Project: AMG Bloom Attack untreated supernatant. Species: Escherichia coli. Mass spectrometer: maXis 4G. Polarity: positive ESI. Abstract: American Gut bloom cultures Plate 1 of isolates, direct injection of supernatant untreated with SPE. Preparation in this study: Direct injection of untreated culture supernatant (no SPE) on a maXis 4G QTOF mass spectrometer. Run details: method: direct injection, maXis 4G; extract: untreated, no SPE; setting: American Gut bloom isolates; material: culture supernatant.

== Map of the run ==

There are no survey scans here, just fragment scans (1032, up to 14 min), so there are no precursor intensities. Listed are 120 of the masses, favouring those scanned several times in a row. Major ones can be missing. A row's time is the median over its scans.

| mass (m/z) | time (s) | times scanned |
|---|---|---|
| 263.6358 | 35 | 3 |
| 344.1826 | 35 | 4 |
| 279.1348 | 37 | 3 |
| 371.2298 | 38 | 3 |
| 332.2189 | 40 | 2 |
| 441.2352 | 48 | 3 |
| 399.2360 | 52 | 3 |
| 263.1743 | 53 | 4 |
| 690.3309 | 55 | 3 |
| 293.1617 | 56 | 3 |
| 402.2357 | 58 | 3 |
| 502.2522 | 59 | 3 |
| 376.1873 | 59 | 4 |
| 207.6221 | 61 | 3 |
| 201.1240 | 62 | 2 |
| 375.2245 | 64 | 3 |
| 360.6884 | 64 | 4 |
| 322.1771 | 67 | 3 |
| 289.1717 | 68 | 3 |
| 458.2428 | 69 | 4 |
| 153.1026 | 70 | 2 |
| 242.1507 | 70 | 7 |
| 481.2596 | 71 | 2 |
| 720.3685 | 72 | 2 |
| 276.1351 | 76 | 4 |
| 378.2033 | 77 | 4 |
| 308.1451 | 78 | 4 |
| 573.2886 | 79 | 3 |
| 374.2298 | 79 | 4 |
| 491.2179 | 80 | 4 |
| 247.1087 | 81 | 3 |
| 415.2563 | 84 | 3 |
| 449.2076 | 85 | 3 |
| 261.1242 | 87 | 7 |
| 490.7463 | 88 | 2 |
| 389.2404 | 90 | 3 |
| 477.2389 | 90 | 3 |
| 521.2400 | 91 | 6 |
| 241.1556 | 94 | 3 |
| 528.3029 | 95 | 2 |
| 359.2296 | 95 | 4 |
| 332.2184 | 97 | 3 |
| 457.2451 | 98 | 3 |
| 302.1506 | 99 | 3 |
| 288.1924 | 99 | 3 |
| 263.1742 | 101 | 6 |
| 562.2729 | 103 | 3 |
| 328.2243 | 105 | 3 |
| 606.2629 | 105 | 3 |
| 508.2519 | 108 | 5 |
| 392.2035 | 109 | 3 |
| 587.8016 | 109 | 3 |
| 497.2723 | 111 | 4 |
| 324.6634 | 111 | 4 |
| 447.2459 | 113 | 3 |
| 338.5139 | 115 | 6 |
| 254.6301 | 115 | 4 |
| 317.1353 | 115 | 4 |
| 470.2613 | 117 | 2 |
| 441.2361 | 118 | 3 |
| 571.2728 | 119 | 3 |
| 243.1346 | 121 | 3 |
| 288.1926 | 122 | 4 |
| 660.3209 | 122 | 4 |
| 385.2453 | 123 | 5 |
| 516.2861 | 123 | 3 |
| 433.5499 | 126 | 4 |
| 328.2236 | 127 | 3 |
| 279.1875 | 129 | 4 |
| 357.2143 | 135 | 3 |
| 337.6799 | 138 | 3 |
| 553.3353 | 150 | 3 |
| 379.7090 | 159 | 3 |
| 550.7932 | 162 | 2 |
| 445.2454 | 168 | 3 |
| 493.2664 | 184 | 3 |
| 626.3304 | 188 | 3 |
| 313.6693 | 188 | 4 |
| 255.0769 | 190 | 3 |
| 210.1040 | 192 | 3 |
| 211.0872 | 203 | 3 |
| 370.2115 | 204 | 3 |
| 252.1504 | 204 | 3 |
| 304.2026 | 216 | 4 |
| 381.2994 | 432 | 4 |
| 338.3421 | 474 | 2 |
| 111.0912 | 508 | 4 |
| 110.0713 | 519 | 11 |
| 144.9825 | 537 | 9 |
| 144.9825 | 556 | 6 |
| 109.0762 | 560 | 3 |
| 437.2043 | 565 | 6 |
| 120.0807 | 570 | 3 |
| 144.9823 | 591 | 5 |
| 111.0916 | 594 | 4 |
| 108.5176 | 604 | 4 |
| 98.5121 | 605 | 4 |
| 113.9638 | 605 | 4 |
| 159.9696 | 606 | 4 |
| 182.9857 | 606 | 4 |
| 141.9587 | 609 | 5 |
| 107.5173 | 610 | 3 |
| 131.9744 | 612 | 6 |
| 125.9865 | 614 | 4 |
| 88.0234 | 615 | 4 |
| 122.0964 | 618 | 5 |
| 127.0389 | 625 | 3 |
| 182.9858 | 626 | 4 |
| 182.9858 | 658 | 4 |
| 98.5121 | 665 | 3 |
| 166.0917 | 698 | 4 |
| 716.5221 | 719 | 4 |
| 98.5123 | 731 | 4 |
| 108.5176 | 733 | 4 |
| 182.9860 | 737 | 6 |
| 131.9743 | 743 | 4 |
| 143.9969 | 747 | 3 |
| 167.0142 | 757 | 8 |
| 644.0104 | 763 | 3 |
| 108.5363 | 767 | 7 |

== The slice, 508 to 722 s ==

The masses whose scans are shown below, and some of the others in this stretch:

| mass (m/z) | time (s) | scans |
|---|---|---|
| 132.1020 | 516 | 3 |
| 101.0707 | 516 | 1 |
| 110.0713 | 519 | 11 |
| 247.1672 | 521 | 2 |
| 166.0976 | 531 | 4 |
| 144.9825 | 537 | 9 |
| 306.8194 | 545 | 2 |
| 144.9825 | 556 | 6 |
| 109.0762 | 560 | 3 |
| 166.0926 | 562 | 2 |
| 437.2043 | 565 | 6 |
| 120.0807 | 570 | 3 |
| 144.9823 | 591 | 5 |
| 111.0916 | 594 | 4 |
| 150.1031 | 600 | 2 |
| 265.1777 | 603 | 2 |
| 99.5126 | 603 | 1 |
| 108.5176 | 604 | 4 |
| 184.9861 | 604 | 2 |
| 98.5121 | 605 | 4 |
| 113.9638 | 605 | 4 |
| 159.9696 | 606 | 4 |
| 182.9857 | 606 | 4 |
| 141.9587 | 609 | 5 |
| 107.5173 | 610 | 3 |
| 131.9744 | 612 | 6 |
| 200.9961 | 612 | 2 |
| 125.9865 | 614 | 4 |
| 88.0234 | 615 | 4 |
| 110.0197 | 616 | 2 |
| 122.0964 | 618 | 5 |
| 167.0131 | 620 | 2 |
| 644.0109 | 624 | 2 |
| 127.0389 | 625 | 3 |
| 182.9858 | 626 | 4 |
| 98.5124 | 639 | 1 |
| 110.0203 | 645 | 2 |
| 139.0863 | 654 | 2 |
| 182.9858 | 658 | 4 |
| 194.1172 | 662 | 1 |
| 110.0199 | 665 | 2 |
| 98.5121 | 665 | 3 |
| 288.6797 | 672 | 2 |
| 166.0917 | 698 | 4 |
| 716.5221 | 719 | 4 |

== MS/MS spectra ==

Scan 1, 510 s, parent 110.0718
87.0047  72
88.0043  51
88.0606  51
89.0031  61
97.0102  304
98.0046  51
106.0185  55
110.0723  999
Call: Likely formula C5H7N3 ([M+H]+, ion C5H8N3+).

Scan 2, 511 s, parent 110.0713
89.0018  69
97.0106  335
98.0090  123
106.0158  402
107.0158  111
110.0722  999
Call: Likely formula C5H7N3 ([M+H]+, ion C5H8N3+).

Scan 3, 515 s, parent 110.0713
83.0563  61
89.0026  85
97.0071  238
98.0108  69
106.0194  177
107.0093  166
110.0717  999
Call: Tentative composition C5H8N3+. This scan alone may not settle the call.

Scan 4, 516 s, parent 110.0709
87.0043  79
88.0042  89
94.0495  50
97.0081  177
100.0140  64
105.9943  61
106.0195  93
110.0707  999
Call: Likely formula C5H7N3 ([M+H]+, ion C5H8N3+).

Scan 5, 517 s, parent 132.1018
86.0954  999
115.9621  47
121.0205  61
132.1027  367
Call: Tentative composition C6H14NO2+. This scan alone may not settle the call.

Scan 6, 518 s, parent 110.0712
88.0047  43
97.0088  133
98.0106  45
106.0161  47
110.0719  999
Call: Tentative composition C5H8N3+. This scan alone may not settle the call.

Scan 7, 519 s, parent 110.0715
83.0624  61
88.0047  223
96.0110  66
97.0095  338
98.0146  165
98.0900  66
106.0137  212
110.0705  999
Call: Likely formula C5H7N3 ([M+H]+, ion C5H8N3+).

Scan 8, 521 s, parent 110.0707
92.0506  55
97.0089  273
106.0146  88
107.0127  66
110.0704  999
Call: Likely formula C5H7N3 ([M+H]+, ion C5H8N3+).

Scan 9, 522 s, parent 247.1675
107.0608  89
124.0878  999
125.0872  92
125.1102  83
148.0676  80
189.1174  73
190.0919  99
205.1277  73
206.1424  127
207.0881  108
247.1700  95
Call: Tentative composition C12H19N6+. This scan alone may not settle the call. Confidence 0.90.
Fragment ions: m/z 247.1700 C12H19N6+ precursor; m/z 124.0878 C6H10N3+ (loss of C6H9N3); m/z 107.0608 C6H7N2+ (loss of C6H12N4)

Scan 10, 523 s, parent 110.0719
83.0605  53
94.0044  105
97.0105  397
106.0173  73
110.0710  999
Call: The ion is C5H8N3+. This scan alone may not settle the call.

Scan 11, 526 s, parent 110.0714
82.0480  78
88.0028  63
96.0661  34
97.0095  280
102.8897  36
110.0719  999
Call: Likely formula C5H7N3 ([M+H]+, ion C5H8N3+).

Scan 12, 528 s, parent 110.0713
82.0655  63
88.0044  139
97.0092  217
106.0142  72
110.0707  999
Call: Likely formula C5H7N3 ([M+H]+, ion C5H8N3+).

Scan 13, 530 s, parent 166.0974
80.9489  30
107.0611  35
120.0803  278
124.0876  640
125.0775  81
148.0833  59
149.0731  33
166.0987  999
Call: Likely formula C8H11N3O ([M+H]+, ion C8H12N3O+). Confidence 0.88.
Fragment ions: m/z 166.0987 C8H12N3O+ precursor; m/z 124.0876 C6H10N3+ (loss of C2H2O); m/z 107.0611 C6H7N2+ (loss of C2H5NO)

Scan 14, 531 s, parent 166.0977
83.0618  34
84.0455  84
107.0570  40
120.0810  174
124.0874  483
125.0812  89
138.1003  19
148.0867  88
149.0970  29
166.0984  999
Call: Likely formula C8H11N3O ([M+H]+, ion C8H12N3O+). This scan alone may not settle the call. Confidence 0.84.
Candidates for C8H11N3O [M+H]+, with the chance of each: N-(2,5-dimethylpyrimidin-4-yl)acetamide, CC(=O)Nc1nc(C)ncc1C (in silico) (0.08); CC(=O)Nc1cnc(C)nc1C (in silico) (0.04); CC(=O)Nc1nc(C)cnc1C (in silico) (0.03); something else (0.85)
Fragment ions: m/z 166.0984 C8H12N3O+ precursor; m/z 148.0867 C8H10N3+ (loss of H2O); m/z 124.0874 C6H10N3+ (loss of C2H2O); m/z 84.0455 C4H6NO+ (loss of C4H6N2)

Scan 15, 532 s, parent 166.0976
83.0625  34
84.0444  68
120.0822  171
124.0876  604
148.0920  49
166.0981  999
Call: Likely formula C8H11N3O ([M+H]+, ion C8H12N3O+). This scan alone may not settle the call. Confidence 0.83.
Fragment ions: m/z 166.0981 C8H12N3O+ precursor; m/z 124.0876 C6H10N3+ (loss of C2H2O); m/z 84.0444 C4H6NO+ (loss of C4H6N2)

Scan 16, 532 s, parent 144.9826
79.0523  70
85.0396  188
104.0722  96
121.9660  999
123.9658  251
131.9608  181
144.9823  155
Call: Reads as inorganic or metal-containing ion. Confidence 0.80.

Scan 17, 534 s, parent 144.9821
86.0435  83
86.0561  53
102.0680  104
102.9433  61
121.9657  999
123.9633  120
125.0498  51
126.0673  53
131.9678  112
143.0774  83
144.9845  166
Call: Tentative composition C2H7ClO3P+. This scan alone may not settle the call. Some main peaks are unassigned, so the spectrum may be mixed.

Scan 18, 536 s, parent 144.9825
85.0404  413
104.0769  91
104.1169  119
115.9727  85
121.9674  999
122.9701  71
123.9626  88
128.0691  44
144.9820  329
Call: The ion is C2H7ClO3P+. This scan alone may not settle the call. Some main peaks are unassigned, so the spectrum may be mixed.

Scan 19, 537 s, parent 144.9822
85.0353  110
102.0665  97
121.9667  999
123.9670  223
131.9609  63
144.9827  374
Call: Reads as inorganic or metal-containing ion. Confidence 0.80.

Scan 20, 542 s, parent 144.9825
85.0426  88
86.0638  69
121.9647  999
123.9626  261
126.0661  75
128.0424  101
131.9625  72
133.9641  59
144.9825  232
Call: Reads as inorganic or metal-containing ion. Confidence 0.80.

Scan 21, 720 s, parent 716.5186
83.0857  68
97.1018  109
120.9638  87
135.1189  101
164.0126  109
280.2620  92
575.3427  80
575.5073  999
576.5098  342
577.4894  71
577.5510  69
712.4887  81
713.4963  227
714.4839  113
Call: By mass alone: 97.1018 C7H13+, 83.0857 C6H11+.

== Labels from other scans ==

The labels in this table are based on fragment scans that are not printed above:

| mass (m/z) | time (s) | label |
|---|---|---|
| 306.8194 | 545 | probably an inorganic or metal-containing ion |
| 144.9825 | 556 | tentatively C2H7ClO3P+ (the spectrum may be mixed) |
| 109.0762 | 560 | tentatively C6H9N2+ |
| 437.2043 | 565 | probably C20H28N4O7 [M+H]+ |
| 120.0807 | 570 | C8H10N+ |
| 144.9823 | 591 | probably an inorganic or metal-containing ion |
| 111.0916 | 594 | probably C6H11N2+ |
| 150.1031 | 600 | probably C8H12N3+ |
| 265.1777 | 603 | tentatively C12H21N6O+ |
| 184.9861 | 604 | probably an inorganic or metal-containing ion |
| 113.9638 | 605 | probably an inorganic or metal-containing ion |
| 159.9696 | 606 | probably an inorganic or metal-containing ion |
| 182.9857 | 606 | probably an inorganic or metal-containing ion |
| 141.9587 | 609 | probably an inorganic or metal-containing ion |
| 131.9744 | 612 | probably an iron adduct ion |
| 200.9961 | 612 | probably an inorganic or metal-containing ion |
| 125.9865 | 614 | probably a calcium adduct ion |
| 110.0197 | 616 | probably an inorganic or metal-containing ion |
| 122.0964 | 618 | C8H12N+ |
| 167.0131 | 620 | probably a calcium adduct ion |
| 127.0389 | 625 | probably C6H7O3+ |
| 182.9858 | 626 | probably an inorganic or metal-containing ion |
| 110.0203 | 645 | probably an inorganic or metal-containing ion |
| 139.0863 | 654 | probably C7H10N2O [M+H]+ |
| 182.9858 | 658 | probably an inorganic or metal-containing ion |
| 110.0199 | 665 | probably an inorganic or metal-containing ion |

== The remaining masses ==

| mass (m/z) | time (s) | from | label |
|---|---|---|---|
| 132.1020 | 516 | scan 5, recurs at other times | tentatively C6H14NO2+ (perhaps background, or a peak's tail) |
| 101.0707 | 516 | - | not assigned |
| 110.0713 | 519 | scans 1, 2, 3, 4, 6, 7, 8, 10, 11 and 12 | probably C5H7N3 [M+H]+ |
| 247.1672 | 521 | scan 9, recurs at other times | tentatively C12H19N6+ (perhaps background, or a peak's tail) |
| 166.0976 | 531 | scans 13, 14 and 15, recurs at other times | probably C8H11N3O [M+H]+ (perhaps background, or a peak's tail) |
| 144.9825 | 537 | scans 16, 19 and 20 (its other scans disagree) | probably an inorganic or metal-containing ion |
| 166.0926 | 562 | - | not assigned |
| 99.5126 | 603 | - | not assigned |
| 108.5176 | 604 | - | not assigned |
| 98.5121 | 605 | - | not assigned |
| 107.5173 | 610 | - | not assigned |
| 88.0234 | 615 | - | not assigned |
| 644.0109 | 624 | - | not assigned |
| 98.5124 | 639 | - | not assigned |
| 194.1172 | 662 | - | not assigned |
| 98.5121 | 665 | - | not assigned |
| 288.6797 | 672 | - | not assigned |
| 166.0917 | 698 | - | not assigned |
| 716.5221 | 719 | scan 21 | not assigned |